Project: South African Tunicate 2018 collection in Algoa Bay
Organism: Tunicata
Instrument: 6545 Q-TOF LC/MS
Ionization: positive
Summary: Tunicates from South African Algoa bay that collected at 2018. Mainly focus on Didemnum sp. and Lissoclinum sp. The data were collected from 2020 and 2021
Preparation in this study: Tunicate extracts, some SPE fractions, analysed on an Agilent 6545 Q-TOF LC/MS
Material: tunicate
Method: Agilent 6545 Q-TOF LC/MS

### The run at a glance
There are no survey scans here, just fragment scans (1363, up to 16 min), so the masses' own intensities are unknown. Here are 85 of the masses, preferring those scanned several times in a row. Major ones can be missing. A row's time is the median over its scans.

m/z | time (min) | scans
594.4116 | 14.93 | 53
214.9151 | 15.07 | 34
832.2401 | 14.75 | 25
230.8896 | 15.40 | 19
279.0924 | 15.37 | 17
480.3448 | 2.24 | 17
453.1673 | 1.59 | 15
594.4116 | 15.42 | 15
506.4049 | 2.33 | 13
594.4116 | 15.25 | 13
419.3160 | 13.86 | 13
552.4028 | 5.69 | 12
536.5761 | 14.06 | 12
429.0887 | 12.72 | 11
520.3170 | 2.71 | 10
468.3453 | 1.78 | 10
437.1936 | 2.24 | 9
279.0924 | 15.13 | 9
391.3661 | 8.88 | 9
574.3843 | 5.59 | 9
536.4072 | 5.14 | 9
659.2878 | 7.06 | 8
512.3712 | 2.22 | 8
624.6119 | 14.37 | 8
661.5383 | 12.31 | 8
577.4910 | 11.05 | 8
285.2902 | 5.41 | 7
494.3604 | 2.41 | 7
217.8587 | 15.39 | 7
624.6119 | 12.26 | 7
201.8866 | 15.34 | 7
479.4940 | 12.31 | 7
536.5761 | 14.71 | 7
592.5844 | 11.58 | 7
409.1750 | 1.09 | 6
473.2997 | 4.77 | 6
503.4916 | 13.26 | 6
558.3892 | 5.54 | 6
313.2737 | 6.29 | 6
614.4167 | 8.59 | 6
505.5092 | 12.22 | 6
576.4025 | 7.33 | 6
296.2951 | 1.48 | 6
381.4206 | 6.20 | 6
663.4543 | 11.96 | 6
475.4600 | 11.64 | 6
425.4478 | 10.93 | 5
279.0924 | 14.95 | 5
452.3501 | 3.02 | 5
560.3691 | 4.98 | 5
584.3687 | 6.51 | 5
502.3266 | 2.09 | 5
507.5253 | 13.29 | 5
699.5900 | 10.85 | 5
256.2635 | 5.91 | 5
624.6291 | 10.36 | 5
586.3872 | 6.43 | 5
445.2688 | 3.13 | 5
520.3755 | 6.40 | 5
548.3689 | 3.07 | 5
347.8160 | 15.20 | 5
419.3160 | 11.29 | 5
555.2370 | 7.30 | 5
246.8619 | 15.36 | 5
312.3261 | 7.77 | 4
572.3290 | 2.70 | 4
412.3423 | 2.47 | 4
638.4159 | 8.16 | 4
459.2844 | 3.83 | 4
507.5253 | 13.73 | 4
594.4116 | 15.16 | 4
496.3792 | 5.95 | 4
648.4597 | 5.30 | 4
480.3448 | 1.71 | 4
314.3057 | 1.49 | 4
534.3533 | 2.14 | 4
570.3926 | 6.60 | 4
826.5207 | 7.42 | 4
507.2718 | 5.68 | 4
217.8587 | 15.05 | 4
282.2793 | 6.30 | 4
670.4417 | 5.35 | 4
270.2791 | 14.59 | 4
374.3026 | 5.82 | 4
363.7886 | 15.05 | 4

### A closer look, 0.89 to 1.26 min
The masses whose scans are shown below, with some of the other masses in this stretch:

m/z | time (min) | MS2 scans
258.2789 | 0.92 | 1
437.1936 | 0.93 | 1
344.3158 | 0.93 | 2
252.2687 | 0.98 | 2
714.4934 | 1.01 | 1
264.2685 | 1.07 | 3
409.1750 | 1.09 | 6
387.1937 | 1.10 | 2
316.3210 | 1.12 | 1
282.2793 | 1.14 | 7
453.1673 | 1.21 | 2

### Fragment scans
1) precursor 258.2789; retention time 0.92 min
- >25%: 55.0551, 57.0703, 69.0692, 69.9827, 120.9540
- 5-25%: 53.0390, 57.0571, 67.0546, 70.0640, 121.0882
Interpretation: Tentative composition C16H36NO+. This scan alone may not settle the call.

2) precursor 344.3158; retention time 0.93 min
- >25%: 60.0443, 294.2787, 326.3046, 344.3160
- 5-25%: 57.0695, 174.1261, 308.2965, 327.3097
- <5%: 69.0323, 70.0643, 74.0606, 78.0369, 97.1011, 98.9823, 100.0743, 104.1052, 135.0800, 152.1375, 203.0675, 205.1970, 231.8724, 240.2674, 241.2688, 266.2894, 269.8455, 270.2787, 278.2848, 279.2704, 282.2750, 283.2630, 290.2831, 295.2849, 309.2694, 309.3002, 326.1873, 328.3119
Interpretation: A weak lead: Cer 20:0;O2, C20H41NO3, [M+H]+. (p = 0.58).
Assigned peaks: 344.3160 C20H42NO3+ (precursor) | 326.3046 C20H40NO2+ (loss of H2O) | 294.2787 C19H36NO+ | 290.2831 C20H36N+ (loss of 3 H2O) | 283.2630 C18H35O2+ (loss of C2H7NO) | 278.2848 C19H36N+ | 240.2674 C16H34N+ | 135.0800 C9H11O+ | 97.1011 C7H13+ | 74.0606 C3H8NO+ | 60.0443 C2H6NO+ | 57.0695 C4H9+

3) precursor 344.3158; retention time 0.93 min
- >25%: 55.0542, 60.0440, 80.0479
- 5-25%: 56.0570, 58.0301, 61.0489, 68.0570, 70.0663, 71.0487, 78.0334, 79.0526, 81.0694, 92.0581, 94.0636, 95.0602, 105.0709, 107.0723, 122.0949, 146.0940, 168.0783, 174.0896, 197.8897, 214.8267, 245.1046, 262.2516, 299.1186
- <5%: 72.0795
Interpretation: A weak lead: Cer 20:0;O2, C20H41NO3, [M+H]+. (p = 0.56).
Assigned peaks: 262.2516 C18H32N+ | 107.0723 C7H9N+• | 81.0694 C6H9+ | 78.0334 C5H4N+ | 71.0487 C4H7O+ | 60.0440 C2H6NO+ | 55.0542 C4H7+

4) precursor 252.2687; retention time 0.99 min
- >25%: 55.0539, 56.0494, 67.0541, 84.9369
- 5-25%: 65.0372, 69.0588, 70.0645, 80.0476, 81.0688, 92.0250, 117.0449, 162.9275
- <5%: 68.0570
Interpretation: Ion formula C17H34N+; adduct and structure open. (p = 0.95).
Candidates for C17H33N [M+H]+, with the chance of each: 1-ethyl-4-hexyl-2,3,4,6,7,8,9,9a-octahydro-1H-quinolizine, CCCCCCC1CCC(CC)C2CCCCN12: 0.08 | cyverine, CN(CCC1CCCCC1)CCC1CCCCC1: 0.04 | C=CCCCC1CCCC(CCCCCCC)N1 (in silico): 0.03 | other: 0.85
Assigned peaks: 81.0688 C6H9+ | 70.0645 C4H8N+ | 67.0541 C5H7+ | 56.0494 C3H6N+ | 55.0539 C4H7+

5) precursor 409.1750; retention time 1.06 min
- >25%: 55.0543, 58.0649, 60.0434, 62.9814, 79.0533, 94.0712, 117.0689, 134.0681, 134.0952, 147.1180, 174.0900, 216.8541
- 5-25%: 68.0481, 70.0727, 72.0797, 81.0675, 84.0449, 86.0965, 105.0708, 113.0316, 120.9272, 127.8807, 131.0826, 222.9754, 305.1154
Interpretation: Tentative composition C23H25N2O5+. This scan alone may not settle the call. (p = 0.69).
Assigned peaks: 305.1154 C20H17O3+ | 174.0900 C11H12NO+ | 134.0952 C9H12N+ | 117.0689 C9H9+ | 86.0965 C5H12N+ | 84.0449 C4H6NO+ | 79.0533 C6H7+ | 72.0797 C4H10N+ | 60.0434 C2H6NO+ | 58.0649 C3H8N+ | 55.0543 C4H7+

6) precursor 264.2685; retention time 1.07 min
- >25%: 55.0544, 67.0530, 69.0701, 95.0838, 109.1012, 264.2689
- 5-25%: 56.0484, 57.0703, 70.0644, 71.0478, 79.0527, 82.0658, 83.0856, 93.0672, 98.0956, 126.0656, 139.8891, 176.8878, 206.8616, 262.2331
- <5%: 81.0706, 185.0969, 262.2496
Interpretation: Ion formula C18H34N+; adduct and structure open. Another ion of the same compound would help confirm this. (p = 0.95).
Assigned peaks: 264.2689 C18H34N+ (precursor) | 109.1012 C8H13+ | 98.0956 C6H12N+ | 83.0856 C6H11+ | 82.0658 C5H8N+ | 81.0706 C6H9+ | 70.0644 C4H8N+ | 69.0701 C5H9+ | 57.0703 C4H9+ | 56.0484 C3H6N+ | 55.0544 C4H7+

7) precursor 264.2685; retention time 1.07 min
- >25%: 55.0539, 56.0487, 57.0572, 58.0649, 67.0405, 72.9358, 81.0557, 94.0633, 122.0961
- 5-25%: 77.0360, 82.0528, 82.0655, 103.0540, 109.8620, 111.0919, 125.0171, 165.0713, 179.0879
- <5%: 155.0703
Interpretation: Tentative composition C18H34N+. Another ion of the same compound would help confirm this. (p = 0.84).
Assigned peaks: 122.0961 C8H12N+ | 82.0655 C5H8N+ | 58.0649 C3H8N+ | 56.0487 C3H6N+ | 55.0539 C4H7+

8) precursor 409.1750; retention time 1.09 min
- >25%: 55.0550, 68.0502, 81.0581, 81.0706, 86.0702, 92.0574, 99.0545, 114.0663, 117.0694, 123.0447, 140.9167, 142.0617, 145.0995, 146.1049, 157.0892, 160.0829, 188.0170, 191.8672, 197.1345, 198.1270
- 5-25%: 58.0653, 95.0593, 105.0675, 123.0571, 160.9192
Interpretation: Tentative composition C23H25N2O5+. This scan alone may not settle the call. (p = 0.71).
Assigned peaks: 198.1270 C14H16N+ | 117.0694 C9H9+ | 99.0545 C4H7N2O+ | 95.0593 C5H7N2+ | 81.0706 C6H9+ | 68.0502 C4H6N+ | 58.0653 C3H8N+ | 55.0550 C4H7+

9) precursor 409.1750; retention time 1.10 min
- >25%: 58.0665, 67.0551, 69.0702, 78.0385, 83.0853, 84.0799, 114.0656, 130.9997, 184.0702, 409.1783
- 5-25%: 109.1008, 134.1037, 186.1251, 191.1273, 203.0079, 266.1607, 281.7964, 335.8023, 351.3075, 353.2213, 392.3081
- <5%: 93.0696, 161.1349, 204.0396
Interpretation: Low-mass fragments fit 114.0656 C4H8N3O+, 109.1008 C8H13+, 84.0799 C5H10N+, 83.0853 C6H11+, 69.0702 C5H9+. Often a marker: 84.0799 (lysine or pipecolate immonium); isomers are possible.

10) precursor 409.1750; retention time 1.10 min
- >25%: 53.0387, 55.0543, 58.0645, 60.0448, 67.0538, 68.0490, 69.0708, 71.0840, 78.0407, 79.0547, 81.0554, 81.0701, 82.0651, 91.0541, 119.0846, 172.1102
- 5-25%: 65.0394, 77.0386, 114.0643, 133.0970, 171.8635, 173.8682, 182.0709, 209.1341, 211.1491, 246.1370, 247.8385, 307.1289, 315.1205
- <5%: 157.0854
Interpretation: Tentative composition C23H25N2O5+. This scan alone may not settle the call. (p = 0.71).
Assigned peaks: 315.1205 C18H19O5+ (loss of C5H6N2) | 307.1289 C15H19N2O5+ | 246.1370 C14H18N2O2+• | 157.0854 C8H13O3+ | 133.0970 C5H13N2O2+ | 119.0846 C9H11+ | 91.0541 C7H7+ | 82.0651 C5H8N+ | 81.0701 C6H9+ | 79.0547 C6H7+ | 77.0386 C6H5+ | 68.0490 C4H6N+ | 67.0538 C5H7+ | 65.0394 C5H5+ | 60.0448 C2H6NO+ | 58.0645 C3H8N+ | 55.0543 C4H7+ | 53.0387 C4H5+

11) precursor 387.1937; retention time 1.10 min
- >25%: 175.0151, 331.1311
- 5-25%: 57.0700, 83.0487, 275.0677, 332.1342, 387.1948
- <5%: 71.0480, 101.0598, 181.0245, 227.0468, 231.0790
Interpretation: Tentative composition C21H27N2O5+. This scan alone may not settle the call.

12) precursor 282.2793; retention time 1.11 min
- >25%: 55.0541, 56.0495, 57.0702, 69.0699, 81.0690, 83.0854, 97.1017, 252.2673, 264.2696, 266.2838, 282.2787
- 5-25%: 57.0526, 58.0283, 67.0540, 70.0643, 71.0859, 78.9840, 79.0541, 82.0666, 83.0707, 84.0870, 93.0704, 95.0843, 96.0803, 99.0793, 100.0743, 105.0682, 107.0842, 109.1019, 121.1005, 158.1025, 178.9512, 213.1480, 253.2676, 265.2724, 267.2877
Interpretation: Ion formula C18H36NO+; adduct and structure open. (p = 0.99).
Assigned peaks: 282.2787 C18H36NO+ (precursor) | 252.2673 C17H34N+ (loss of CH2O) | 121.1005 C9H13+ | 99.0793 C6H11O+ | 97.1017 C7H13+ | 96.0803 C6H10N+ | 95.0843 C7H11+ | 93.0704 C7H9+ | 83.0854 C6H11+ | 81.0690 C6H9+ | 79.0541 C6H7+ | 71.0859 C5H11+ | 70.0643 C4H8N+ | 69.0699 C5H9+ | 67.0540 C5H7+ | 58.0283 C2H4NO+ | 57.0702 C4H9+ | 56.0495 C3H6N+ | 55.0541 C4H7+

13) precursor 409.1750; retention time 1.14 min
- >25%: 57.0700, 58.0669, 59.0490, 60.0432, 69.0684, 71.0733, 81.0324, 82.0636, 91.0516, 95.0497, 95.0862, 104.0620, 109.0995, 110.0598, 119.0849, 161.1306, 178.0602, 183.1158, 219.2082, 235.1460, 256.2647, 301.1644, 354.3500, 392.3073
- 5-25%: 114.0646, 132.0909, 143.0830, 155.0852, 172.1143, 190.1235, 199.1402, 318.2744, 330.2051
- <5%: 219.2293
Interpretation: Tentative composition C23H25N2O5+. This scan alone may not settle the call.

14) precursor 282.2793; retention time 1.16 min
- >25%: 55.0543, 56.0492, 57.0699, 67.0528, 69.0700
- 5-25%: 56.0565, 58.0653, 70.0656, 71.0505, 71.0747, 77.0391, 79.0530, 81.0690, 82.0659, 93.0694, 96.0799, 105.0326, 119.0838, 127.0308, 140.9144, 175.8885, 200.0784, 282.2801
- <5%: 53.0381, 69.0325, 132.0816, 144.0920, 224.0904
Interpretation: Ion formula C18H36NO+; adduct and structure open. (p = 1.00).
Assigned peaks: 282.2801 C18H36NO+ (precursor) | 96.0799 C6H10N+ | 93.0694 C7H9+ | 82.0659 C5H8N+ | 81.0690 C6H9+ | 79.0530 C6H7+ | 77.0391 C6H5+ | 70.0656 C4H8N+ | 69.0700 C5H9+ | 58.0653 C3H8N+ | 57.0699 C4H9+ | 56.0492 C3H6N+ | 55.0543 C4H7+ | 53.0381 C4H5+

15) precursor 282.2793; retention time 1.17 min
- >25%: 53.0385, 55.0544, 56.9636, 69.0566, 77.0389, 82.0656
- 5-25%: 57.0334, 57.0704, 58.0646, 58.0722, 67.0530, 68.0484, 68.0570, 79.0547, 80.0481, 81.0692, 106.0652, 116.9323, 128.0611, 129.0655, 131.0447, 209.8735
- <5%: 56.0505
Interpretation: Likely formula C18H35NO ([M+H]+, ion C18H36NO+). (p = 0.71).
Assigned peaks: 82.0656 C5H8N+ | 81.0692 C6H9+ | 79.0547 C6H7+ | 77.0389 C6H5+ | 68.0484 C4H6N+ | 58.0646 C3H8N+ | 57.0704 C4H9+ | 57.0334 C3H5O+ | 55.0544 C4H7+ | 53.0385 C4H5+

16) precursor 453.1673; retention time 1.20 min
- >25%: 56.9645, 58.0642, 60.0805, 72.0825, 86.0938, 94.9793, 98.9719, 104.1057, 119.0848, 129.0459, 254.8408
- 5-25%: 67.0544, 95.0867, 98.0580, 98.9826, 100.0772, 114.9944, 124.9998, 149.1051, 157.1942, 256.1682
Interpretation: Tentative composition C24H30KO6+. This scan alone may not settle the call. Some main peaks are unassigned, so the spectrum may be mixed.

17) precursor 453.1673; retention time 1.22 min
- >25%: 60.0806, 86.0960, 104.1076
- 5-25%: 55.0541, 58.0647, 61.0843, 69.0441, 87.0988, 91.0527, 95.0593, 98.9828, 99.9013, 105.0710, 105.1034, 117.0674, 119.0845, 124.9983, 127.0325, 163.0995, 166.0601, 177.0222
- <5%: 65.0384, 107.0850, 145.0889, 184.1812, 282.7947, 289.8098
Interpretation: Low-mass fragments fit 119.0845 C9H11+, 104.1076 C5H14NO+, 95.0593 C5H7N2+, 86.0960 C5H12N+, 69.0441 C3H5N2+, 60.0806 C3H10N+, 58.0647 C3H8N+, 55.0541 C4H7+. Often a marker: 104.1076 (choline), 86.0960 (leucine or isoleucine immonium); isomers are possible.

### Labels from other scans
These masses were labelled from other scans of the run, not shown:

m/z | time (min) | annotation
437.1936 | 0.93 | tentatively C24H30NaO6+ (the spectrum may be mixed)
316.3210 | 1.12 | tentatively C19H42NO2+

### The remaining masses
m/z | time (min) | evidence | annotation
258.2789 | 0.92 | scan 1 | tentatively C16H36NO+
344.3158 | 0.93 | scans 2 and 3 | tentatively Cer 20:0;O2, C20H41NO3 [M+H]+
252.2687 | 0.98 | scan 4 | C17H34N+
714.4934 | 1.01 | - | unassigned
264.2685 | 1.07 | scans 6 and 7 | probably C18H34N+
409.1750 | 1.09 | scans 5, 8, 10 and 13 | tentatively C23H25N2O5+
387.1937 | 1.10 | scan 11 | tentatively C21H27N2O5+
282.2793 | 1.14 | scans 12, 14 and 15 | probably C18H35NO [M+H]+
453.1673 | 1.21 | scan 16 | tentatively C24H30KO6+ (the spectrum may be mixed)